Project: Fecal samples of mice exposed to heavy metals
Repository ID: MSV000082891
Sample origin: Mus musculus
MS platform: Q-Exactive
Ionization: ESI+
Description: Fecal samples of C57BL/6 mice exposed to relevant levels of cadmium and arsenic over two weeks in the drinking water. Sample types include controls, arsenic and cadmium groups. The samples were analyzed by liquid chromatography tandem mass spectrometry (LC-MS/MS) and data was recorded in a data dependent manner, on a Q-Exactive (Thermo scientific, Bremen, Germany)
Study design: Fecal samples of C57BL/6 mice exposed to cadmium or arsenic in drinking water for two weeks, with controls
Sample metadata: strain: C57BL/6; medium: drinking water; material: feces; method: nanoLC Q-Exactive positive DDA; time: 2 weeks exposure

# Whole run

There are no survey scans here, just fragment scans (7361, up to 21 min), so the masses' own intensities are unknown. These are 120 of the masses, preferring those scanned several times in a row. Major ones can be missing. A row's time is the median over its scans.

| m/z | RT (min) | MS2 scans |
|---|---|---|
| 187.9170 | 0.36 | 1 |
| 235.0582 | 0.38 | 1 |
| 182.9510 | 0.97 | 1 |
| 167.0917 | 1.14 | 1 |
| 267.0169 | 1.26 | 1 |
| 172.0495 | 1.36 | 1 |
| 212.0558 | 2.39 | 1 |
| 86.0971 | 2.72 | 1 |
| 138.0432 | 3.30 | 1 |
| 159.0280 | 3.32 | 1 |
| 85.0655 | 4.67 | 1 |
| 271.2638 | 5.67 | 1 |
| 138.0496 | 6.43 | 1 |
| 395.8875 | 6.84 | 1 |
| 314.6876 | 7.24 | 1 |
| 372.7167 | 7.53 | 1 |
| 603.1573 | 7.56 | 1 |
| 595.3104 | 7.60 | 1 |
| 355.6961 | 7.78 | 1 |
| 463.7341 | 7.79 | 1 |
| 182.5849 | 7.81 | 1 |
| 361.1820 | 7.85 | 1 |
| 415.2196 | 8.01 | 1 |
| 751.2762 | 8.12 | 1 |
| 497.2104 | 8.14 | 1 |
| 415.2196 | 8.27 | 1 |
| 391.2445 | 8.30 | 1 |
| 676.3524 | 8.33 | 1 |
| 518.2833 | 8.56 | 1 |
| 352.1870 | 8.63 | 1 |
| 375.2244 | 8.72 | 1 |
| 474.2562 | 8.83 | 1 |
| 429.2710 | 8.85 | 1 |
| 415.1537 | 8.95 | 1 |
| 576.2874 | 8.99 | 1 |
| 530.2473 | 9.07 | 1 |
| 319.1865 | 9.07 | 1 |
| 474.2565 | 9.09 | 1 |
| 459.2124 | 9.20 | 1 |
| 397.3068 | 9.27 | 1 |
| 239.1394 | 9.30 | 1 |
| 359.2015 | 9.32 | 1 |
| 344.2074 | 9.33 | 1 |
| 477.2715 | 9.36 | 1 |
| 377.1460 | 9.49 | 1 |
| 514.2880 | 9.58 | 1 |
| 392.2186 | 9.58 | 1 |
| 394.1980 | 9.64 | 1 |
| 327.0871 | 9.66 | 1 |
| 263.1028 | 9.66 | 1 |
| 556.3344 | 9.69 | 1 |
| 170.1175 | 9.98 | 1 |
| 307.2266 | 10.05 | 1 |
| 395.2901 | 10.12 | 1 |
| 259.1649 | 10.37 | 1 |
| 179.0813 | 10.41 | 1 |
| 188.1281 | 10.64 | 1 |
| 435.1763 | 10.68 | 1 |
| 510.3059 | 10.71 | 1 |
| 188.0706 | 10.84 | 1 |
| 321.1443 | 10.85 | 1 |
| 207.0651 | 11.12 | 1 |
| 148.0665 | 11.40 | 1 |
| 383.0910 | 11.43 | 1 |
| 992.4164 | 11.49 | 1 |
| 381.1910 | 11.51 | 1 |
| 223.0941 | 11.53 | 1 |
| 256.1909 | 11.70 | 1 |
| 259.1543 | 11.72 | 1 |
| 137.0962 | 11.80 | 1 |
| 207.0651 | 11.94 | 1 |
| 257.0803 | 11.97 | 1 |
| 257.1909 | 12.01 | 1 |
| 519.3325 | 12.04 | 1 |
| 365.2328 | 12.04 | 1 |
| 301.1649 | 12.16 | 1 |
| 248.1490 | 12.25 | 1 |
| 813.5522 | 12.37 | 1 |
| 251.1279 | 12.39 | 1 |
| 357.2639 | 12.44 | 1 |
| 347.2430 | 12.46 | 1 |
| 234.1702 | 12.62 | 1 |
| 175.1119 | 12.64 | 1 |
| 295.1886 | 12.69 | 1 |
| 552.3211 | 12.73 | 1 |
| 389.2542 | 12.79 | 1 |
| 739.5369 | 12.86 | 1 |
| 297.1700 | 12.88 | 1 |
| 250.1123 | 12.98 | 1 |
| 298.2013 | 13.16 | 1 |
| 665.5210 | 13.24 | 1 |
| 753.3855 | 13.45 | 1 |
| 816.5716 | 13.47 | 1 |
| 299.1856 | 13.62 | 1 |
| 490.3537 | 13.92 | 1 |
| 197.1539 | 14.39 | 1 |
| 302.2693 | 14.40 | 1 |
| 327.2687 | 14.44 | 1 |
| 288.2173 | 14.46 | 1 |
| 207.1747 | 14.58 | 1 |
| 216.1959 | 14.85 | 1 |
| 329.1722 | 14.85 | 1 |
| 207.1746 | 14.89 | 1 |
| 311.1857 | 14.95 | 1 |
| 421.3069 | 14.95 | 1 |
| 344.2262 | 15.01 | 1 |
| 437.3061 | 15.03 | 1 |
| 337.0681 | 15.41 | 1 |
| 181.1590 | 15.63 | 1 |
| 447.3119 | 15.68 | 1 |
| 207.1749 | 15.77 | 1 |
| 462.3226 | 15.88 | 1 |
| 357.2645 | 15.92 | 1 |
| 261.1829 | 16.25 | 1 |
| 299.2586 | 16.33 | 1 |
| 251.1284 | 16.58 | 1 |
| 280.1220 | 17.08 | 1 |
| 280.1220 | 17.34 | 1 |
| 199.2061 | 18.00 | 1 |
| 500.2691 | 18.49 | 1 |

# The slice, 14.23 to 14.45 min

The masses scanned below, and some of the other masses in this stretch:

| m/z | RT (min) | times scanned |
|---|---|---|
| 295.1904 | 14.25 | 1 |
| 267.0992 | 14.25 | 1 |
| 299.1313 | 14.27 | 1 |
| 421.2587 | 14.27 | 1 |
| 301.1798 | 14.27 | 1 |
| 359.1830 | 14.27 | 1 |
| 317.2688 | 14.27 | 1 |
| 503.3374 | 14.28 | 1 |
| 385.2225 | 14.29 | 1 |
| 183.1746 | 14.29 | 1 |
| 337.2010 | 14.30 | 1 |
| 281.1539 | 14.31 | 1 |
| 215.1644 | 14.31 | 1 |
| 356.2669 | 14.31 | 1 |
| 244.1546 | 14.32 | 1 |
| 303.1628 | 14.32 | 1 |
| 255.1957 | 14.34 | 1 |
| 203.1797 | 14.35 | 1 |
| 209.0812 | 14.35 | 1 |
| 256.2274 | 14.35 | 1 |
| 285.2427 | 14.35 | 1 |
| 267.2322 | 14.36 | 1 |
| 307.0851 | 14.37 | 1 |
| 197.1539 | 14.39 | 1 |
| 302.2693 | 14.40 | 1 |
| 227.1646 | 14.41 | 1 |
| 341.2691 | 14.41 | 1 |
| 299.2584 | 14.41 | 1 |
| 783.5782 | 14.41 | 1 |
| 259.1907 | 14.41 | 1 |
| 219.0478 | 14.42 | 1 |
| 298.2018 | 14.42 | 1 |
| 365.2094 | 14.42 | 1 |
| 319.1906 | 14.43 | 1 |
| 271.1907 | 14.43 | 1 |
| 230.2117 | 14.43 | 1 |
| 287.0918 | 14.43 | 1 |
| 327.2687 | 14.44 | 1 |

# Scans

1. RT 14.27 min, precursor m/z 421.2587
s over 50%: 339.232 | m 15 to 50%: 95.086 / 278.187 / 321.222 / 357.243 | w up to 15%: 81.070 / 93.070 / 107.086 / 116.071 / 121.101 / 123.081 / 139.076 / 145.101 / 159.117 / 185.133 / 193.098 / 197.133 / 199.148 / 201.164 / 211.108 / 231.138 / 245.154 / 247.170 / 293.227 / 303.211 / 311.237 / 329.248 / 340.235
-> Ion C24H37O6+, likely [M+H]+ of C24H36O6; structure open. (p = 0.88).
Assigned peaks:
357.243: C23H33O3+ loss of CH2O2 + H2O
339.232: C23H31O2+
321.222: C23H29O+
303.211: C23H27+
293.227: C22H29+
245.154: C16H21O2+
201.164: C15H21+
199.148: C15H19+
139.076: C8H11O2+
107.086: C8H11+
95.086: C7H11+
93.070: C7H9+

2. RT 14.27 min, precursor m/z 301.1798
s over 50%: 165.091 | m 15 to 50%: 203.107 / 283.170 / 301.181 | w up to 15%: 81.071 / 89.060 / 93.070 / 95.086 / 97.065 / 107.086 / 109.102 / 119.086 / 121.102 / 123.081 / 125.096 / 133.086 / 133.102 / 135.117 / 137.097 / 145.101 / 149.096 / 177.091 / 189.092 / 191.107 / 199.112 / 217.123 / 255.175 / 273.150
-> Ion formula C19H25O3+; adduct and structure open. (p = 0.96).
Assigned peaks:
301.181: precursor
283.170: C19H23O2+ loss of H2O
255.175: C18H23O+ loss of CH2O2
203.107: C13H15O2+ loss of C6H10O
189.092: C12H13O2+
177.091: C11H13O2+
165.091: C10H13O2+
149.096: C10H13O+
137.097: C9H13O+
125.096: C8H13O+
121.102: C9H13+
109.102: C8H13+
107.086: C8H11+
95.086: C7H11+
93.070: C7H9+
81.071: C6H9+

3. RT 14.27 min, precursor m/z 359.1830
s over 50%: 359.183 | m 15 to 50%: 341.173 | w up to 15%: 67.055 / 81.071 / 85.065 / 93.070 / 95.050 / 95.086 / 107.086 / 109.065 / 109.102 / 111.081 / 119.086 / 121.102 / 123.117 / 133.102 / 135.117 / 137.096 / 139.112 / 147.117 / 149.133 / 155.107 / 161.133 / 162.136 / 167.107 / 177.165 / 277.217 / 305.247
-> Ion C19H28NaO5+, likely [M+Na]+ of C19H28O5; structure open. (p = 0.92).
Assigned peaks:
359.183: precursor
341.173: C19H26NaO4+ loss of H2O
177.165: C13H21+
167.107: C10H15O2+
161.133: C12H17+
155.107: C9H15O2+
149.133: C11H17+
147.117: C11H15+
139.112: C9H15O+
137.096: C9H13O+
135.117: C10H15+
133.102: C10H13+
123.117: C9H15+
121.102: C9H13+
119.086: C9H11+
111.081: C7H11O+
109.102: C8H13+
109.065: C7H9O+
107.086: C8H11+
95.086: C7H11+
95.050: C6H7O+
93.070: C7H9+
85.065: C5H9O+
81.071: C6H9+
67.055: C5H7+

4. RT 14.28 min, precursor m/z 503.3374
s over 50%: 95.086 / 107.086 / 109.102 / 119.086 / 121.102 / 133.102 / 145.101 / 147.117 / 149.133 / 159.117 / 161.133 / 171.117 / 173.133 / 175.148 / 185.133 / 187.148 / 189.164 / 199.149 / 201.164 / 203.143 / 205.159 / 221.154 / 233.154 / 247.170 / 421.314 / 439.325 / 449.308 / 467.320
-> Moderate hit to ilexgeninA, CC1CCC2(C(=O)O)CCC3(C)C(=CCC4C5(C)CCC(O)C(C)(C(=O)O)C5CCC43C)C2C1(C)O; C30H46O6 as [M+H]+. The formula is firmer than the structure.
Assigned peaks:
467.320: C30H43O4+ loss of 2 H2O
439.325: C29H43O3+ loss of CH2O2 + H2O
421.314: C29H41O2+
247.170: C16H23O2+
221.154: C14H21O2+
201.164: C15H21+
199.149: C15H19+
189.164: C14H21+
187.148: C14H19+
185.133: C14H17+
175.148: C13H19+
173.133: C13H17+
171.117: C13H15+
161.133: C12H17+
159.117: C12H15+
149.133: C11H17+
147.117: C11H15+
145.101: C11H13+
133.102: C10H13+
121.102: C9H13+
119.086: C9H11+
109.102: C8H13+
107.086: C8H11+
95.086: C7H11+

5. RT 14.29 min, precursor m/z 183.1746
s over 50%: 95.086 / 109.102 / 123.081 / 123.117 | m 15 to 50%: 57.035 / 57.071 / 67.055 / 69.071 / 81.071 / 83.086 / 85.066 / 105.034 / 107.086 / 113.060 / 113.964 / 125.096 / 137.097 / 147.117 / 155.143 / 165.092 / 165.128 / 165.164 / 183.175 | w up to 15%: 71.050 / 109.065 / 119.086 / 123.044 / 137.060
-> Ion C12H23O+, likely [M+H]+ of C12H22O; structure open. (p = 0.96).
Assigned peaks:
183.175: precursor
165.164: C12H21+ loss of H2O
155.143: C10H19O+ loss of C2H4
125.096: C8H13O+ loss of C4H10
123.117: C9H15+ loss of C3H8O
109.102: C8H13+ loss of C4H10O
95.086: C7H11+ loss of C5H12O
85.066: C5H9O+ loss of C7H14
83.086: C6H11+
81.071: C6H9+
71.050: C4H7O+
69.071: C5H9+
67.055: C5H7+
57.071: C4H9+
57.035: C3H5O+

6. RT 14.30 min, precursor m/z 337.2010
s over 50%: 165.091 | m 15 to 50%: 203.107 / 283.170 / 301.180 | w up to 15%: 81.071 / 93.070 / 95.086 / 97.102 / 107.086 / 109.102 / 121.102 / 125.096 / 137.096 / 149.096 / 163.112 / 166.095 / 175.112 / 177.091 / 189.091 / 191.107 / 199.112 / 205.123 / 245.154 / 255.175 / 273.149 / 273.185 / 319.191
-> Comes out with scan 3, and together they fit one molecule, C19H28O5, as [M+Na]+ there and [M+H]+ here. The ion is then C19H29O5+.
Assigned peaks:
301.180: C19H25O3+ loss of 2 H2O
283.170: C19H23O2+ loss of 3 H2O
273.185: C18H25O2+ loss of CH2O2 + H2O
273.149: C17H21O3+
255.175: C18H23O+
205.123: C13H17O2+
203.107: C13H15O2+
191.107: C12H15O2+
189.091: C12H13O2+
177.091: C11H13O2+
165.091: C10H13O2+
149.096: C10H13O+
125.096: C8H13O+
97.102: C7H13+

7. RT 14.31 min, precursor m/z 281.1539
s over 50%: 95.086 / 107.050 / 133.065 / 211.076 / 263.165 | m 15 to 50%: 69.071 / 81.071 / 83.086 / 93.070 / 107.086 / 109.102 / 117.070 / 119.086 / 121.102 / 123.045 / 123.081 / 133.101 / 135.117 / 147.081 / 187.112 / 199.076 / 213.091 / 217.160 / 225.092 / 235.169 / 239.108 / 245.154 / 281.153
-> Ion C19H21O2+, likely [M+H]+ of C19H20O2; structure open. (p = 0.80).
Assigned peaks:
281.153: precursor
239.108: C16H15O2+ loss of C3H6
225.092: C15H13O2+ loss of C4H8
213.091: C14H13O2+ loss of C5H8
211.076: C14H11O2+ loss of C5H10
199.076: C13H11O2+ loss of C6H10
187.112: C13H15O+ loss of C6H6O
147.081: C10H11O+
135.117: C10H15+
133.101: C10H13+
133.065: C9H9O+
123.081: C8H11O+
123.045: C7H7O2+
121.102: C9H13+
119.086: C9H11+
117.070: C9H9+
109.102: C8H13+
107.086: C8H11+
107.050: C7H7O+
95.086: C7H11+
93.070: C7H9+
83.086: C6H11+
81.071: C6H9+
69.071: C5H9+
Structure candidates for C19H20O2 [M+H]+, most likely first:
Oc1ccc2cc1Oc1ccc(cc1)CCCC=CCC2, p=0.46
none of these, p=0.54

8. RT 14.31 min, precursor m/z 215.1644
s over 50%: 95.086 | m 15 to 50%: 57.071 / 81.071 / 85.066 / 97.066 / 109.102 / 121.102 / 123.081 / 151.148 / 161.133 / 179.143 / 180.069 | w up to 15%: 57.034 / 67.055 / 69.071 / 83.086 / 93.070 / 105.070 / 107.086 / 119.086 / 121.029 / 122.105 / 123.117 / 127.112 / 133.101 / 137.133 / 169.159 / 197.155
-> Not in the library, but it fragments like 3-Hydroxydecanoic acid (CCCCCCCC(O)CC(=O)O) offset by +26.0157 = +C2H2. That gives C12H22O3 ([M+H]+). The formula is firmer than the structure.
Assigned peaks:
179.143: C12H19O+ loss of 2 H2O
161.133: C12H17+ loss of 3 H2O
137.133: C10H17+ loss of C2H6O3
133.101: C10H13+
121.102: C9H13+
119.086: C9H11+
109.102: C8H13+
107.086: C8H11+
105.070: C8H9+
97.066: C6H9O+
95.086: C7H11+
93.070: C7H9+
85.066: C5H9O+
83.086: C6H11+
81.071: C6H9+
69.071: C5H9+
67.055: C5H7+
57.071: C4H9+
57.034: C3H5O+

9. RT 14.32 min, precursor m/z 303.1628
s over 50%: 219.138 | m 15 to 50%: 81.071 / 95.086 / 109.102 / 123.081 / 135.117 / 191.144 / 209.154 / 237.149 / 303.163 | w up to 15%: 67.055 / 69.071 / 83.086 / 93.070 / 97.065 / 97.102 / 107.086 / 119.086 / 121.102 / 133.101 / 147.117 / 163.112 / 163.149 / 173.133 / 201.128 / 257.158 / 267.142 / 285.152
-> Ion formula probably C15H27O4S+. (p = 0.69).
Assigned peaks:
303.163: precursor
285.152: C15H25O3S+ loss of H2O
267.142: C15H23O2S+ loss of 2 H2O
257.158: C14H25O2S+ loss of CH2O2
237.149: C14H21O3+
219.138: C14H19O2+
209.154: C13H21O2+ loss of C2H6O2S
201.128: C14H17O+
191.144: C13H19O+
173.133: C13H17+
163.149: C12H19+
163.112: C11H15O+
147.117: C11H15+
135.117: C10H15+
133.101: C10H13+
123.081: C8H11O+
121.102: C9H13+
119.086: C9H11+
109.102: C8H13+
107.086: C8H11+
97.102: C7H13+
97.065: C6H9O+
95.086: C7H11+
93.070: C7H9+
83.086: C6H11+
81.071: C6H9+
69.071: C5H9+
67.055: C5H7+

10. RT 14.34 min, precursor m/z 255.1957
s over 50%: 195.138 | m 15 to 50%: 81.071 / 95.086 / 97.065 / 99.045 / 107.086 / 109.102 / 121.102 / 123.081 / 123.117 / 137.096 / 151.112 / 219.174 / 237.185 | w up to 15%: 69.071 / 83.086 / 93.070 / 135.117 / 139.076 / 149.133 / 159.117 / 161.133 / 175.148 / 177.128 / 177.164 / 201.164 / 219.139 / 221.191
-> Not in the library, but it fragments like b-Caryophyllene oxide (C=C1CCC2OC2(C)CCC2C1CC2(C)C) offset by +34.0055 = +H2O2. That gives C15H26O3 ([M+H]+). The formula is firmer than the structure.
Assigned peaks:
237.185: C15H25O2+ loss of H2O
195.138: C12H19O2+ loss of C3H8O
177.164: C13H21+ loss of C2H6O3
175.148: C13H19+
161.133: C12H17+
159.117: C12H15+
151.112: C10H15O+
149.133: C11H17+
139.076: C8H11O2+
137.096: C9H13O+
135.117: C10H15+
123.117: C9H15+
123.081: C8H11O+
121.102: C9H13+
109.102: C8H13+
107.086: C8H11+
97.065: C6H9O+
95.086: C7H11+
93.070: C7H9+
83.086: C6H11+
81.071: C6H9+
69.071: C5H9+

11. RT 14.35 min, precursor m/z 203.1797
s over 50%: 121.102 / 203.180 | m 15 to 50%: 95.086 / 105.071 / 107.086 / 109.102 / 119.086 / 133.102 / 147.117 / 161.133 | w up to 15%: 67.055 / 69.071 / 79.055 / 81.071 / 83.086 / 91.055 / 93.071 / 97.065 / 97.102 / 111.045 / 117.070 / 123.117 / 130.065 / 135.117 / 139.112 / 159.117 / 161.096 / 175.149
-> Ion formula C15H23+; adduct and structure open. (p = 1.00).
Assigned peaks:
203.180: precursor
175.149: C13H19+ loss of C2H4
161.133: C12H17+ loss of C3H6
159.117: C12H15+ loss of C3H8
147.117: C11H15+ loss of C4H8
135.117: C10H15+ loss of C5H8
133.102: C10H13+ loss of C5H10
123.117: C9H15+ loss of C6H8
121.102: C9H13+ loss of C6H10
119.086: C9H11+ loss of C6H12
117.070: C9H9+ loss of C6H14
109.102: C8H13+ loss of C7H10
107.086: C8H11+ loss of C7H12
105.071: C8H9+ loss of C7H14
97.102: C7H13+
95.086: C7H11+
93.071: C7H9+
91.055: C7H7+
83.086: C6H11+
81.071: C6H9+
79.055: C6H7+
69.071: C5H9+
67.055: C5H7+

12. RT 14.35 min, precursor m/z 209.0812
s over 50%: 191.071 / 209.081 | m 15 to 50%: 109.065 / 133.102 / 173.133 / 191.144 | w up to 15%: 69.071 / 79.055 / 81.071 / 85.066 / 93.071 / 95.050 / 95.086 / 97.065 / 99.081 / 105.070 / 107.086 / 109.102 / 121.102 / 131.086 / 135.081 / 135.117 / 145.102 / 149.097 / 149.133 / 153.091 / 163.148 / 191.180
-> Ion formula C11H13O4+; adduct and structure open. (p = 1.00).
Assigned peaks:
209.081: precursor
191.071: C11H11O3+ loss of H2O
135.081: C9H11O+ loss of C2H2O3
131.086: C10H11+ loss of CH2O4
121.102: C9H13+ loss of C2O4
109.102: C8H13+ loss of C3O4
109.065: C7H9O+
107.086: C8H11+
95.086: C7H11+
95.050: C6H7O+
93.071: C7H9+
85.066: C5H9O+
81.071: C6H9+
69.071: C5H9+

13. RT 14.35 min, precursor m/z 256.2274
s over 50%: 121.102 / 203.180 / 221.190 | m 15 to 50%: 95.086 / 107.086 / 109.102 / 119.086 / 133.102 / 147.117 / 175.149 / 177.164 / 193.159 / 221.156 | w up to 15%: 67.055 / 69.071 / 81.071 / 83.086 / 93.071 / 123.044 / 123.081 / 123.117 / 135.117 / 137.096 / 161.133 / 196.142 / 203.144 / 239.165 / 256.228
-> Ion formula C15H30NO2+; adduct and structure open. (p = 1.00).
Assigned peaks:
256.228: precursor
221.190: C15H25O+ loss of H2O + NH3
203.180: C15H23+ loss of 2 H2O + NH3
193.159: C13H21O+
177.164: C13H21+
175.149: C13H19+
161.133: C12H17+
137.096: C9H13O+
135.117: C10H15+
133.102: C10H13+
123.117: C9H15+
123.081: C8H11O+
121.102: C9H13+
119.086: C9H11+
109.102: C8H13+
107.086: C8H11+
95.086: C7H11+
93.071: C7H9+
83.086: C6H11+
81.071: C6H9+
69.071: C5H9+
67.055: C5H7+

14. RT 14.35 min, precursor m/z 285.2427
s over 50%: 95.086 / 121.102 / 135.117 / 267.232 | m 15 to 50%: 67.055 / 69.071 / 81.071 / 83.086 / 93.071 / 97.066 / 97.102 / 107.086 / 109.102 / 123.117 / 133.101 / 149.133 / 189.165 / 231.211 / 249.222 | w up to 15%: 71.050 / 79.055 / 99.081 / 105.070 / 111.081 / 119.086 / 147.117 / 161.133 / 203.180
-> Ion C17H33O3+, likely [M+H]+ of C17H32O3; structure open. (p = 0.79).
Assigned peaks:
267.232: C17H31O2+ loss of H2O
249.222: C17H29O+ loss of 2 H2O
231.211: C17H27+ loss of 3 H2O
203.180: C15H23+
189.165: C14H21+
149.133: C11H17+
147.117: C11H15+
135.117: C10H15+
133.101: C10H13+
123.117: C9H15+
121.102: C9H13+
119.086: C9H11+
111.081: C7H11O+
109.102: C8H13+
107.086: C8H11+
105.070: C8H9+
99.081: C6H11O+
97.102: C7H13+
97.066: C6H9O+
95.086: C7H11+
93.071: C7H9+
83.086: C6H11+
81.071: C6H9+
79.055: C6H7+
71.050: C4H7O+
69.071: C5H9+
67.055: C5H7+

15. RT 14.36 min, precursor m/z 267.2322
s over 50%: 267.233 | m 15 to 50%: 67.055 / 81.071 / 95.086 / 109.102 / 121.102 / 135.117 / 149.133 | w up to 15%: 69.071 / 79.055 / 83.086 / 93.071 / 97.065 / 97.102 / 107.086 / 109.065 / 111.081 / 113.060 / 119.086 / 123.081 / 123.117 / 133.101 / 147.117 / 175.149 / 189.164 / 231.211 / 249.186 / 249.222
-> Appears at about the same time as scan 14, and together they fit one molecule, C17H32O3, as [M+H]+ there and [M+H-H2O]+ here. So this ion is probably C17H31O2+.
Assigned peaks:
267.233: precursor
249.222: C17H29O+ loss of H2O
231.211: C17H27+ loss of 2 H2O
189.164: C14H21+
149.133: C11H17+
135.117: C10H15+
133.101: C10H13+
123.117: C9H15+
123.081: C8H11O+
121.102: C9H13+
119.086: C9H11+
113.060: C6H9O2+
111.081: C7H11O+
109.102: C8H13+
109.065: C7H9O+
107.086: C8H11+
97.102: C7H13+
97.065: C6H9O+
95.086: C7H11+
93.071: C7H9+
83.086: C6H11+
81.071: C6H9+
79.055: C6H7+
69.071: C5H9+
67.055: C5H7+

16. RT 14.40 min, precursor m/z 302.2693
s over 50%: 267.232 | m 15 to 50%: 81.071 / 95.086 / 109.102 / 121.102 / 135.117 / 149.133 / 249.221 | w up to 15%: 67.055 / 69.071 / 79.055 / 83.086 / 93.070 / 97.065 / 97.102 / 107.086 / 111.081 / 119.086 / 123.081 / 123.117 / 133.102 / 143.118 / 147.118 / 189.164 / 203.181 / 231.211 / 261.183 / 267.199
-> Comes out with scan 14, and together they fit one molecule, C17H32O3, as [M+H]+ there and [M+NH4]+ here. So this ion is probably C17H36NO3+.
Assigned peaks:
267.232: C17H31O2+ loss of H2O + NH3
249.221: C17H29O+ loss of 2 H2O + NH3
231.211: C17H27+
203.181: C15H23+
189.164: C14H21+
149.133: C11H17+
147.118: C11H15+
135.117: C10H15+
133.102: C10H13+
123.117: C9H15+
123.081: C8H11O+
121.102: C9H13+
119.086: C9H11+
111.081: C7H11O+
109.102: C8H13+
107.086: C8H11+
97.102: C7H13+
97.065: C6H9O+
95.086: C7H11+
93.070: C7H9+
83.086: C6H11+
81.071: C6H9+
79.055: C6H7+
69.071: C5H9+
67.055: C5H7+

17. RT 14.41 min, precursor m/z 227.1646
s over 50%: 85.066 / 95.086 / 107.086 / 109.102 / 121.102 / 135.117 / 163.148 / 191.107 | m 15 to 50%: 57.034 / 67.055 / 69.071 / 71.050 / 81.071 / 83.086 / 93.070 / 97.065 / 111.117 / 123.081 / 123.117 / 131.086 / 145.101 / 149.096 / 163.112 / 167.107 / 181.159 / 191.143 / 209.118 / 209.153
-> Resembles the [M+H]+ spectrum of 3-[4-methyl-1-(2-methylpropanoyl)-3-oxocyclohexyl]butanoic acid (CC(C)C(=O)C1(C(C)CC(=O)O)CCC(C)C(=O)C1, m/z 269.1747); the precursor differs by -C2H2O. That gives C13H22O3 ([M+H]+). The scaffold is a hypothesis.
Assigned peaks:
191.143: C13H19O+ loss of 2 H2O
181.159: C12H21O+ loss of CH2O2
167.107: C10H15O2+ loss of C3H8O
163.148: C12H19+ loss of CH2O2 + H2O
163.112: C11H15O+
149.096: C10H13O+
145.101: C11H13+
135.117: C10H15+ loss of C3H8O3
131.086: C10H11+
123.117: C9H15+
123.081: C8H11O+
121.102: C9H13+
111.117: C8H15+
109.102: C8H13+
107.086: C8H11+
97.065: C6H9O+
95.086: C7H11+
93.070: C7H9+
83.086: C6H11+
81.071: C6H9+
71.050: C4H7O+
69.071: C5H9+
67.055: C5H7+

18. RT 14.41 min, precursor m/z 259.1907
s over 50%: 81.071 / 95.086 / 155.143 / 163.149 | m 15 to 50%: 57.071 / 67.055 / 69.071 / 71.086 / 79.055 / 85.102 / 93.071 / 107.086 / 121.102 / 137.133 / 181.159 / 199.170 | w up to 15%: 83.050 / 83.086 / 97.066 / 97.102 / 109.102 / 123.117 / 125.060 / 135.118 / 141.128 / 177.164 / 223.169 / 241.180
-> Ion C14H27O4+, likely [M+H]+ of C14H26O4; structure open. (p = 0.96).
Assigned peaks:
241.180: C14H25O3+ loss of H2O
199.170: C12H23O2+ loss of C2H4O2
181.159: C12H21O+ loss of C2H6O3
177.164: C13H21+
163.149: C12H19+
155.143: C10H19O+
141.128: C9H17O+
137.133: C10H17+
135.118: C10H15+
125.060: C7H9O2+
123.117: C9H15+
121.102: C9H13+
109.102: C8H13+
107.086: C8H11+
97.102: C7H13+
97.066: C6H9O+
95.086: C7H11+
93.071: C7H9+
85.102: C6H13+
83.086: C6H11+
83.050: C5H7O+
81.071: C6H9+
79.055: C6H7+
71.086: C5H11+
69.071: C5H9+
67.055: C5H7+
57.071: C4H9+
Structure candidates for C14H26O4 [M+H]+, most likely first:
CCCCCCCCCC(=O)CC(O)CC(=O)O (in silico), p=0.17
none of these, p=0.83

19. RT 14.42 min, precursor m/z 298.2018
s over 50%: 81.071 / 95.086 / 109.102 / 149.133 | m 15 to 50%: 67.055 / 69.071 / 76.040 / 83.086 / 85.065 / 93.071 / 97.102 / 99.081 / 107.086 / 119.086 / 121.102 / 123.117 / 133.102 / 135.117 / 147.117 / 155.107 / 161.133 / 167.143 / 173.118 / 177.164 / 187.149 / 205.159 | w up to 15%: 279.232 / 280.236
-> Ion formula C16H28NO4+; adduct and structure open. (p = 1.00).
Assigned peaks:
205.159: C14H21O+ loss of C2H7NO3
187.149: C14H19+
177.164: C13H21+
173.118: C9H17O3+
167.143: C11H19O+
161.133: C12H17+
155.107: C9H15O2+
149.133: C11H17+
147.117: C11H15+
135.117: C10H15+
133.102: C10H13+
123.117: C9H15+
121.102: C9H13+
119.086: C9H11+
109.102: C8H13+
107.086: C8H11+
99.081: C6H11O+
97.102: C7H13+
95.086: C7H11+
93.071: C7H9+
85.065: C5H9O+
83.086: C6H11+
81.071: C6H9+
76.040: C2H6NO2+
69.071: C5H9+
67.055: C5H7+

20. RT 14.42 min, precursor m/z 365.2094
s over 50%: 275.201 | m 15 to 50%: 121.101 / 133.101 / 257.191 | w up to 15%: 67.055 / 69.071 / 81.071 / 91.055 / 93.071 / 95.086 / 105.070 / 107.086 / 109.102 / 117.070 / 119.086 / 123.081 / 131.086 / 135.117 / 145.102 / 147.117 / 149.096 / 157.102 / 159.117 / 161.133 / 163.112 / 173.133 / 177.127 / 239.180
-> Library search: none. Formula candidates: C22H30NaO3+ 0.14. Small ions: 173.133 C13H17+, 161.133 C12H17+, 159.117 C12H15+, 157.102 C12H13+, 147.117 C11H15+, 145.102 C11H13+, 135.117 C10H15+, 133.101 C10H13+, 131.086 C10H11+, 121.101 C9H13+, 119.086 C9H11+, 117.070 C9H9+, 109.102 C8H13+, 107.086 C8H11+, 105.070 C8H9+, 95.086 C7H11+, 93.071 C7H9+, 91.055 C7H7+, 81.071 C6H9+, 69.071 C5H9+, 67.055 C5H7+.

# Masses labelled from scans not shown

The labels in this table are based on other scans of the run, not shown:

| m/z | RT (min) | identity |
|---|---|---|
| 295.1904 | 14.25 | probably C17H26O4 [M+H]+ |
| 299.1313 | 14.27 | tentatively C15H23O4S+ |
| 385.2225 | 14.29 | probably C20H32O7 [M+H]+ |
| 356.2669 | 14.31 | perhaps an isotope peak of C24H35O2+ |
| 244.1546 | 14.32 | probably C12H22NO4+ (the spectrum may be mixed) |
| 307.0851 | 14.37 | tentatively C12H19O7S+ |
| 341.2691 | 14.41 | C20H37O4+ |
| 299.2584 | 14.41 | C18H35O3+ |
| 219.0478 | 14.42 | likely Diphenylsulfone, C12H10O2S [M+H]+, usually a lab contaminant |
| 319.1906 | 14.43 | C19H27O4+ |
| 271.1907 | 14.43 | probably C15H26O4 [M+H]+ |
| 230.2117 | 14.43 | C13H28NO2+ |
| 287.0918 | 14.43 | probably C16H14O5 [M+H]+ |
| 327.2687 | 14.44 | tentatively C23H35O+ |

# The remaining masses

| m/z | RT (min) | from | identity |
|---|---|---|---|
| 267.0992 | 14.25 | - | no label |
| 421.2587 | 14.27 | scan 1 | probably C24H36O6 [M+H]+ |
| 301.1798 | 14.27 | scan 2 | C19H25O3+ |
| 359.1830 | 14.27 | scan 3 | probably C19H28O5 [M+Na]+ |
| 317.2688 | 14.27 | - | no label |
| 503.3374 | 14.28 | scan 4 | tentatively ilexgeninA or an isomer, C30H46O6 [M+H]+ |
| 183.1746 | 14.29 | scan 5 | probably C12H22O [M+H]+ |
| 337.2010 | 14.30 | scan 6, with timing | probably [M+H]+ of the molecule that gives 359.1830 (C19H28O5) |
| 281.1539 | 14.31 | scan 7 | probably C19H20O2 [M+H]+ |
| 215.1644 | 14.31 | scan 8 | probably C12H22O3 [M+H]+ |
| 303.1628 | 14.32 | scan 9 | tentatively C15H27O4S+ |
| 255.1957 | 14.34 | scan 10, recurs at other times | probably C15H26O3 [M+H]+ (perhaps background, or a peak's tail) |
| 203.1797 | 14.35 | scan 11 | C15H23+ |
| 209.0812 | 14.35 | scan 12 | C11H13O4+ |
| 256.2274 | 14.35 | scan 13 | C15H30NO2+ |
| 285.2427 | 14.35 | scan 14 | probably C17H32O3 [M+H]+ |
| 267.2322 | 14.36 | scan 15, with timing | probably [M+H-H2O]+ of the molecule that gives 285.2427 (C17H32O3) |
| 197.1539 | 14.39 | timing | probably [M+H-H2O]+ of the molecule that gives 215.1644 (C12H22O3) |
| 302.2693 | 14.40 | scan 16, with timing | probably [M+NH4]+ of the molecule that gives 285.2427 (C17H32O3) |
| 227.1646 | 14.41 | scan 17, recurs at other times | probably C13H22O3 [M+H]+ (perhaps background, or a peak's tail) |
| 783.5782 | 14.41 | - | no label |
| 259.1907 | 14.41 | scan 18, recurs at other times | probably C14H26O4 [M+H]+ (perhaps background, or a peak's tail) |
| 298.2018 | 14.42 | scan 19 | C16H28NO4+ |
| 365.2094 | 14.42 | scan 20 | no label |

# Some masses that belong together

- At 14.27 min, 2 masses probably come from one molecule, C19H28O5: 359.1830 [M+Na]+ and 337.2010 [M+H]+.
- At 14.31 min, 2 masses probably come from one molecule, C12H22O3: 215.1644 [M+H]+ and 197.1539 [M+H-H2O]+.
- At 14.35 min, 3 masses probably come from one molecule, C17H32O3: 285.2427 [M+H]+, 302.2693 [M+NH4]+ and 267.2322 [M+H-H2O]+.